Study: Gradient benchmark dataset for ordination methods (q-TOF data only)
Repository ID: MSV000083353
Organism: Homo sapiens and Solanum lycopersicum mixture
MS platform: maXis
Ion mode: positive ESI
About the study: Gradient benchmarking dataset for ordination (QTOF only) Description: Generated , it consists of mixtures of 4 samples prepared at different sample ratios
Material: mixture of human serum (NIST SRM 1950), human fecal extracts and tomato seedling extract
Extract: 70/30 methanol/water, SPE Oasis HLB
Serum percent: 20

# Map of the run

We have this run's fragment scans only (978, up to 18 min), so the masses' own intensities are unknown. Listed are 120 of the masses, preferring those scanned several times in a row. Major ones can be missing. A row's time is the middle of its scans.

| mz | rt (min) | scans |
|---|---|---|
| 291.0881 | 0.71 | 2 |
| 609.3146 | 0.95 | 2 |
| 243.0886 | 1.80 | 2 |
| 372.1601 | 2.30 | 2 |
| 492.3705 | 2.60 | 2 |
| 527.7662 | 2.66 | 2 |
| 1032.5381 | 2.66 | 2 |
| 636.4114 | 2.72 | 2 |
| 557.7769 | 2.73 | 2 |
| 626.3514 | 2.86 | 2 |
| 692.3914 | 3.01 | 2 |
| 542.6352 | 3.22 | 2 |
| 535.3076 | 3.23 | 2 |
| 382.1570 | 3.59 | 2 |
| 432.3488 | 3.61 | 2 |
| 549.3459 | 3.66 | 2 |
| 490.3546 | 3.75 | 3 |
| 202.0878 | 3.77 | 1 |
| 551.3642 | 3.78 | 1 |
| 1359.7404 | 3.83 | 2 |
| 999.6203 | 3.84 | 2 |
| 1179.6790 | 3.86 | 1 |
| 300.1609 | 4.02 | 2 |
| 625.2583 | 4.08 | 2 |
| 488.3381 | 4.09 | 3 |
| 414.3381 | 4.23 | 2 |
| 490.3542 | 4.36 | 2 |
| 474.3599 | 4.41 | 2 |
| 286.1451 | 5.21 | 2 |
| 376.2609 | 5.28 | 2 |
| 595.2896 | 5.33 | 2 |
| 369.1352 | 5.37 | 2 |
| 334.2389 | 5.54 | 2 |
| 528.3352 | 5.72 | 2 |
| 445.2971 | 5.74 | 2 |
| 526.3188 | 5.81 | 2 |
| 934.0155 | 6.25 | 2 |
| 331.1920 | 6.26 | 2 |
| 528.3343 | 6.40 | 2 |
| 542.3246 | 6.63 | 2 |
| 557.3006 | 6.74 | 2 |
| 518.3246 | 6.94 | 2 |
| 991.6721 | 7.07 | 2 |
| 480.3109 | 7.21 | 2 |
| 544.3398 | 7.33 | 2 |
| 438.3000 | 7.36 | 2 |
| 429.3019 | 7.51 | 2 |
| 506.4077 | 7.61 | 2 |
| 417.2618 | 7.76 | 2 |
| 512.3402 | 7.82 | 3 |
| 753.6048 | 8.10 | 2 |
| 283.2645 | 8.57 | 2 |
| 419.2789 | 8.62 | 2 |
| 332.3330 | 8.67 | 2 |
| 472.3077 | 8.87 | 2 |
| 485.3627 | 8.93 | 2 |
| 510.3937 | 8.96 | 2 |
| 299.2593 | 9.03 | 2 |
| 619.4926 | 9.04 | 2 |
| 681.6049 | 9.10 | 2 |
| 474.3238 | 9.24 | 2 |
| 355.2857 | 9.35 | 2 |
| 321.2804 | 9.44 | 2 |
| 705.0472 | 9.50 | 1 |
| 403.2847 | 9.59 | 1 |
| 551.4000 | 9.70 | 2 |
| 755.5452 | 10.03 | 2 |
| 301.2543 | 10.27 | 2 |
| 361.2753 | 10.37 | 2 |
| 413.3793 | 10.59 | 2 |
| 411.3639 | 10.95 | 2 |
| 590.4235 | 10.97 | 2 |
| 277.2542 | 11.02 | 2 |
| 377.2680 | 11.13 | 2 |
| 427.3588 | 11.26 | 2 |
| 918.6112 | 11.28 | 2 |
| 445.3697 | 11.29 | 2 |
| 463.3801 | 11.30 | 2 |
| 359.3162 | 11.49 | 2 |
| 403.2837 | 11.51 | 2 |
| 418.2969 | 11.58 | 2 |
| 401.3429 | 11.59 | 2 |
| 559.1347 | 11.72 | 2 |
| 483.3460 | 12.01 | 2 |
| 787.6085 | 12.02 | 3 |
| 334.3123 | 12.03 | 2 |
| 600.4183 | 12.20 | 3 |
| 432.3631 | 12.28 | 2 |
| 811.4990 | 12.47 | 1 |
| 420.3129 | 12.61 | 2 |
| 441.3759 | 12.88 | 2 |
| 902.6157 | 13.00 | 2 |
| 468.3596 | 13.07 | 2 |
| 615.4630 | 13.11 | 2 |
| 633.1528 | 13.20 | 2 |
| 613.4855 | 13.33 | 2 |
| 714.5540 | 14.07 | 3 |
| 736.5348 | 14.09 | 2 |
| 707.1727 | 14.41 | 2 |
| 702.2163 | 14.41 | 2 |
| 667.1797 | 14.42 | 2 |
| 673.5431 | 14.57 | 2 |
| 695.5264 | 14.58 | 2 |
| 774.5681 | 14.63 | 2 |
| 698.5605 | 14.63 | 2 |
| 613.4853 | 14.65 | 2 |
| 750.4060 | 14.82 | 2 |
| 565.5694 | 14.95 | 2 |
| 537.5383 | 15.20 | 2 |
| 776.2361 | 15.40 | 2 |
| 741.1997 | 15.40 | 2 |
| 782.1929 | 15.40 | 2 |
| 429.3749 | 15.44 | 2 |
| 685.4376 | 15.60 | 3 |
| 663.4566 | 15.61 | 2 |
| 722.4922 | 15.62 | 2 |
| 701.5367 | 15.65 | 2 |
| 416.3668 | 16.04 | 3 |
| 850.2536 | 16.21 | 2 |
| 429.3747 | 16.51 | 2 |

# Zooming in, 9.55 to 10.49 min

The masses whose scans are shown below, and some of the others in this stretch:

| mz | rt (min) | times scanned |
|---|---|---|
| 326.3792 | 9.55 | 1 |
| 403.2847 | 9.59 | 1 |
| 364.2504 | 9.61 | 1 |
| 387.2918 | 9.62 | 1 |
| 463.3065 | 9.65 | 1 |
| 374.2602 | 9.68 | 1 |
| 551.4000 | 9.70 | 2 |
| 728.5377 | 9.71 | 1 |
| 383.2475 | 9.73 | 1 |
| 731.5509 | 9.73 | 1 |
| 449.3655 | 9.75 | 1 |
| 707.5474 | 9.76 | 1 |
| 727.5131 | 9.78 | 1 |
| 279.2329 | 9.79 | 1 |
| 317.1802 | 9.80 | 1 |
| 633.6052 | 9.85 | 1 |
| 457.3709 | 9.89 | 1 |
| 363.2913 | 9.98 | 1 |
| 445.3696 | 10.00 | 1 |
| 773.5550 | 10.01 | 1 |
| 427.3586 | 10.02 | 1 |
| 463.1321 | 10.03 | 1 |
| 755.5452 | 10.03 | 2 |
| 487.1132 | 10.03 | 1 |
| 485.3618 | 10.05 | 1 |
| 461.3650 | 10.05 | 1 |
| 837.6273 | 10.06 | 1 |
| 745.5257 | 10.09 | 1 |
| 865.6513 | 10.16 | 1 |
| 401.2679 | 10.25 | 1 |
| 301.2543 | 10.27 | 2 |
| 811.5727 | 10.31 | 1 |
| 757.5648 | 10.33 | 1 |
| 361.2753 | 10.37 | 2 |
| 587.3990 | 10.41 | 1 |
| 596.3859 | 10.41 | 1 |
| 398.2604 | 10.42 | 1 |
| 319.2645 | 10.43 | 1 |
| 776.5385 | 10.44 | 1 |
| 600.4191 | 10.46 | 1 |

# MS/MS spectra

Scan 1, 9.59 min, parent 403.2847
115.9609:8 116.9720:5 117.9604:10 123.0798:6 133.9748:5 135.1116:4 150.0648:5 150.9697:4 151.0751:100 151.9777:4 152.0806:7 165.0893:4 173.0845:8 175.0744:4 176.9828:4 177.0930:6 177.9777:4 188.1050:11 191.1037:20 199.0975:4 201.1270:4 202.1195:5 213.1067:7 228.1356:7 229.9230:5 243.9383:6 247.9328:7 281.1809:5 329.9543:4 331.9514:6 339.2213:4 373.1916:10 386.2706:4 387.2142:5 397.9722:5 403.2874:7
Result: Best ion formula, uncertain: C25H39O4+. This scan alone may not settle the call.
Peaks: 123.0798 C8H11O+; 151.0751 C9H11O2+; 199.0975 C10H15O4+; 403.2874 C25H39O4+ precursor

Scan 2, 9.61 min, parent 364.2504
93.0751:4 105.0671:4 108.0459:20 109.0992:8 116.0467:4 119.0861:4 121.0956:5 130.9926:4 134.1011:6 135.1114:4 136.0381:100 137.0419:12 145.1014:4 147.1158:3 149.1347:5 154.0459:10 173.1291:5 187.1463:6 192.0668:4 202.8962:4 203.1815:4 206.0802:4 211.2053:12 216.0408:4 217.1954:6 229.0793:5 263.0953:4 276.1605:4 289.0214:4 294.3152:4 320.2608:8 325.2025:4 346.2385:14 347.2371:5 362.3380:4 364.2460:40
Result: Ion C21H34NO4+, likely [M+H]+ of C21H33NO4; structure open.

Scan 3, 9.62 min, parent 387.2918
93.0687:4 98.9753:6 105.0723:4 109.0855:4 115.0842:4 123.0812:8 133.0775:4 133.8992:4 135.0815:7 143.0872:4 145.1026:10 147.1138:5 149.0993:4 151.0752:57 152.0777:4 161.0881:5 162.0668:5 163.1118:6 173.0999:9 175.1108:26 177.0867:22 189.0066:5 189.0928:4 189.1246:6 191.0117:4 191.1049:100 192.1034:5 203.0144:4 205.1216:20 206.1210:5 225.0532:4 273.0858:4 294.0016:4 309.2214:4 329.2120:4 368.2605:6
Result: Best ion formula, uncertain: C25H39O3+. This scan alone may not settle the call.

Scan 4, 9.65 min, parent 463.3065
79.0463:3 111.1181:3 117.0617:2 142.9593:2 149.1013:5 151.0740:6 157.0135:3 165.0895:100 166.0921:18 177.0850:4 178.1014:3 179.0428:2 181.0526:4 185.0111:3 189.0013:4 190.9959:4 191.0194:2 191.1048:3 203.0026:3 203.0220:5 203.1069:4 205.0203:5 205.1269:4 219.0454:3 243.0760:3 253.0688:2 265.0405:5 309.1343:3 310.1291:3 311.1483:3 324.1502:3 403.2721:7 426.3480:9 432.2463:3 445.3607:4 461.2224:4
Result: Best ion formula, uncertain: C27H43O6+. This scan alone may not settle the call.

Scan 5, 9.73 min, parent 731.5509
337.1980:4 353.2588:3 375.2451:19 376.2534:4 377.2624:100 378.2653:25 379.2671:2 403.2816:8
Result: Best ion formula, uncertain: C42H76NaO8+. This scan alone may not settle the call. Some main peaks are unassigned, so the spectrum may be mixed.

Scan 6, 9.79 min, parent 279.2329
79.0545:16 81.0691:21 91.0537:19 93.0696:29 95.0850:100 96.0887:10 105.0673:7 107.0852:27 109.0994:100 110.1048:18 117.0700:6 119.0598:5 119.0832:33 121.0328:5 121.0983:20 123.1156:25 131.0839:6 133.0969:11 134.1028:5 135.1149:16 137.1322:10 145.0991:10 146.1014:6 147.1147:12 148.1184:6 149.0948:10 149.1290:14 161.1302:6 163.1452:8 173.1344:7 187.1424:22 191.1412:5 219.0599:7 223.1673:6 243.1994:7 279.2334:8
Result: The ion is C18H31O2+. This scan alone may not settle the call. Some main peaks are unassigned, so the spectrum may be mixed.

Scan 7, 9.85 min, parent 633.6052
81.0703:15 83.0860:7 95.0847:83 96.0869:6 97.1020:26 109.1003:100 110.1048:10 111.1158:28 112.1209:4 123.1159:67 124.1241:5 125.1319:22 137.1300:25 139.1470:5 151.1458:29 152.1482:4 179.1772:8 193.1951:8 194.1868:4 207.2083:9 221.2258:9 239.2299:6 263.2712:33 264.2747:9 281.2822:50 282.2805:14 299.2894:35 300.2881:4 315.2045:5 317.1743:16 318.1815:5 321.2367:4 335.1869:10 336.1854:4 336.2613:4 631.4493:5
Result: Low-mass fragments fit 125.1319 C9H17+, 97.1020 C7H13+, 83.0860 C6H11+, 81.0703 C6H9+.

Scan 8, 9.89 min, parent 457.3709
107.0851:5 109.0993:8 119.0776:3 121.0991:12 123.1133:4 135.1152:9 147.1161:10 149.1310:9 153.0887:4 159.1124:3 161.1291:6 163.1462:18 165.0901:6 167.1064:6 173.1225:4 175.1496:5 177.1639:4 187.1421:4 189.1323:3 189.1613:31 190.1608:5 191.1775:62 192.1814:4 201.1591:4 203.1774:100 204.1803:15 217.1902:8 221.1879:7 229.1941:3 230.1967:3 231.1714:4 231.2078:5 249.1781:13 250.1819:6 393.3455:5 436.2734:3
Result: Best ion formula, uncertain: C30H49O3+. Another ion of the same compound would help confirm this.

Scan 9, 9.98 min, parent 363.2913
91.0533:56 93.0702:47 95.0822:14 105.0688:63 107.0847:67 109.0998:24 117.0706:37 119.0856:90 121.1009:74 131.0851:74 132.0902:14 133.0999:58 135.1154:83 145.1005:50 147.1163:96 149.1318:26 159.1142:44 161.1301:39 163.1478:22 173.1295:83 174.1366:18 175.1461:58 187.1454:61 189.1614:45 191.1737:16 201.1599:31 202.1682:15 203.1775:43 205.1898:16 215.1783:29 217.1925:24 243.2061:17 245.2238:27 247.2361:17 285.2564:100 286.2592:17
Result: Best ion formula, uncertain: C23H39O3+. Another ion of the same compound would help confirm this.

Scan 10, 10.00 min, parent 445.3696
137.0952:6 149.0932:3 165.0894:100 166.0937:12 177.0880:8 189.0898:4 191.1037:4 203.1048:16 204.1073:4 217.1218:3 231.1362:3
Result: The ion is C29H49O3+. This scan alone may not settle the call.

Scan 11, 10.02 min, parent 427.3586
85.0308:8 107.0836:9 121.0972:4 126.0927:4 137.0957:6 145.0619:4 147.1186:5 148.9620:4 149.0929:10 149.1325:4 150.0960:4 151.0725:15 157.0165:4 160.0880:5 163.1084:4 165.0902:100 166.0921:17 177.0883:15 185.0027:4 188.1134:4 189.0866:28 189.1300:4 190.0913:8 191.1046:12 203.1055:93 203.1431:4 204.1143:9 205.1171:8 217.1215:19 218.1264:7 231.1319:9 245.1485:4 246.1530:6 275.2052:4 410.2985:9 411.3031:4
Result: Best ion formula, uncertain: C29H47O2+. Another ion of the same compound would help confirm this.

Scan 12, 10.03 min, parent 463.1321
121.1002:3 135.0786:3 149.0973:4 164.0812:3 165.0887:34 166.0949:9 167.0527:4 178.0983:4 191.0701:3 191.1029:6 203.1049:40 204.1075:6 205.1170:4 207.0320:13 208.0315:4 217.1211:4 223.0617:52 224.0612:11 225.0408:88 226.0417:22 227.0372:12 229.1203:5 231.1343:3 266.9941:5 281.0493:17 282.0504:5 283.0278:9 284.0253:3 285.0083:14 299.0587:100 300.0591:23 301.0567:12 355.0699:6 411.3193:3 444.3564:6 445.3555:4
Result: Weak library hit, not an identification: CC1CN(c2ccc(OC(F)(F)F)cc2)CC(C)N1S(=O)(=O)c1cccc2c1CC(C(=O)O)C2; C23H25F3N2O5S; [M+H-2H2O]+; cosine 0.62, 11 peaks.

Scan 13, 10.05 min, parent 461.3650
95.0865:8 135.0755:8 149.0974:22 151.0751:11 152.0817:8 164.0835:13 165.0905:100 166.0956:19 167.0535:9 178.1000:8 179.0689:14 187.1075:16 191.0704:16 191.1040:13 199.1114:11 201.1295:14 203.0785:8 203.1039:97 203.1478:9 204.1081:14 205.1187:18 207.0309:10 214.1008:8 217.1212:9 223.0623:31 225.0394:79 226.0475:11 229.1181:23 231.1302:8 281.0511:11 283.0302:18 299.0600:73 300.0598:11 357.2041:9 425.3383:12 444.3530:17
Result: Low-mass fragments fit 152.0817 C7H10N3O+, 95.0865 C7H11+.

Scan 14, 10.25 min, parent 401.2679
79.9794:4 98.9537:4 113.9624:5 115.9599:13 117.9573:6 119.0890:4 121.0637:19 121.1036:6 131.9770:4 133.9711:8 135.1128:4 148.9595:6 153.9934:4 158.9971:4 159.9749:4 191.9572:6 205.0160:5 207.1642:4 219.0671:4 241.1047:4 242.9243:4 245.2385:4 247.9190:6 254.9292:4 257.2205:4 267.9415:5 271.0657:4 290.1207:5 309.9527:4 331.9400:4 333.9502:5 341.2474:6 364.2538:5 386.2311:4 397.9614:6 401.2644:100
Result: Best ion formula, uncertain: C23H38NaO4+. This scan alone may not settle the call.

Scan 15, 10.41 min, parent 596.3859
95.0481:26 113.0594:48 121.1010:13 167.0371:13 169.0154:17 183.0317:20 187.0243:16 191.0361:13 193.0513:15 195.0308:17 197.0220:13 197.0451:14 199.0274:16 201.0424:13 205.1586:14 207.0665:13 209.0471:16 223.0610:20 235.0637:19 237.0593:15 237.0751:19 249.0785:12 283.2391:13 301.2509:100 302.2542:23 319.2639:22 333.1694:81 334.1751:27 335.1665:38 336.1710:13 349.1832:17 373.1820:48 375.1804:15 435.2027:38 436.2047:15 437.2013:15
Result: Low-mass fragments fit 121.1010 C9H13+.

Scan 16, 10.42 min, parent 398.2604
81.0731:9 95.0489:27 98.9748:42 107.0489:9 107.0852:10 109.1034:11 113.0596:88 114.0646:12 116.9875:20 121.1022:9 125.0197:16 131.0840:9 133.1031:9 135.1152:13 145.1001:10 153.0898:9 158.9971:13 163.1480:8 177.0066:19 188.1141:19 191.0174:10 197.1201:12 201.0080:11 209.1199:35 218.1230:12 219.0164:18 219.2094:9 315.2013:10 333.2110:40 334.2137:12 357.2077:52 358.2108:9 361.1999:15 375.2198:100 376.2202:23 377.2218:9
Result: Low-mass fragments fit 163.1480 C12H19+, 121.1022 C9H13+, 107.0852 C8H11+.

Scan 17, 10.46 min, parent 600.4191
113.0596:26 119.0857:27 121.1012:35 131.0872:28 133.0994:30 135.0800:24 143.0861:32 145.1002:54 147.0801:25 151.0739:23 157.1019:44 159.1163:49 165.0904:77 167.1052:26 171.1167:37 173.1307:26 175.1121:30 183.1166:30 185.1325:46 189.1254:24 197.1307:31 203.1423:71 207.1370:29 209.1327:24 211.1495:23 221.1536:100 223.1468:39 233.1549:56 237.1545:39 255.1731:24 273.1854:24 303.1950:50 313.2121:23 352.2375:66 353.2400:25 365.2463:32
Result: Low-mass fragments fit 171.1167 C13H15+, 159.1163 C12H15+, 157.1019 C12H13+, 143.0861 C11H11+, 121.1012 C9H13+, 119.0857 C9H11+.

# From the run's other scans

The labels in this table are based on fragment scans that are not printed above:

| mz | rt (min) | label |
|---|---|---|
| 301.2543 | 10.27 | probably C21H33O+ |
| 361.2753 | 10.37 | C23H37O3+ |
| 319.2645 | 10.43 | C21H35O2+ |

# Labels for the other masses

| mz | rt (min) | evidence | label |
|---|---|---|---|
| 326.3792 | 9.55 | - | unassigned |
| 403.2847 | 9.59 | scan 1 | tentatively C25H39O4+ |
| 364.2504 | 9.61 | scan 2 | probably C21H33NO4 [M+H]+ |
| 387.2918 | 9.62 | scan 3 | tentatively C25H39O3+ |
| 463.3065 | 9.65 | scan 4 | tentatively C27H43O6+ |
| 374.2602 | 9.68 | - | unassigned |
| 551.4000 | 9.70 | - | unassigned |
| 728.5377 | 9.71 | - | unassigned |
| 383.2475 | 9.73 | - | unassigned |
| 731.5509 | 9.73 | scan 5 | tentatively C42H76NaO8+ (the spectrum may be mixed) |
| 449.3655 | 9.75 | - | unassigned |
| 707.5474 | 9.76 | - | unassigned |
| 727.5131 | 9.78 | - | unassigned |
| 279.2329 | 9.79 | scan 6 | probably C18H31O2+ (the spectrum may be mixed) |
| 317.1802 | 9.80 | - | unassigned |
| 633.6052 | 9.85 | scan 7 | unassigned |
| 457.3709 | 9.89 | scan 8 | tentatively C30H49O3+ |
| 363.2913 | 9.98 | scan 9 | tentatively C23H39O3+ |
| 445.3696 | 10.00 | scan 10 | probably C29H49O3+ |
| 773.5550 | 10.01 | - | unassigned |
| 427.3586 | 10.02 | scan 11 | tentatively C29H47O2+ |
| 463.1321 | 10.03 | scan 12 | unassigned |
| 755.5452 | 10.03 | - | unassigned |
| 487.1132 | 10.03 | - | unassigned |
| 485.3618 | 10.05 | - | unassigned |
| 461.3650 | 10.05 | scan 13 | unassigned |
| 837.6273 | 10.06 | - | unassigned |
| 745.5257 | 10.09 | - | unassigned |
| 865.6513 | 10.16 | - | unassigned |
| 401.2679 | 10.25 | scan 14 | tentatively C23H38NaO4+ |
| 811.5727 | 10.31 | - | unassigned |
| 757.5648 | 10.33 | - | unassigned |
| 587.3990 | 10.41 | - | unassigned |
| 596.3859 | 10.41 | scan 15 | unassigned |
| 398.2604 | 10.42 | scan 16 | unassigned |
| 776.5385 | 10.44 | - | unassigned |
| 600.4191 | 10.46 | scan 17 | unassigned |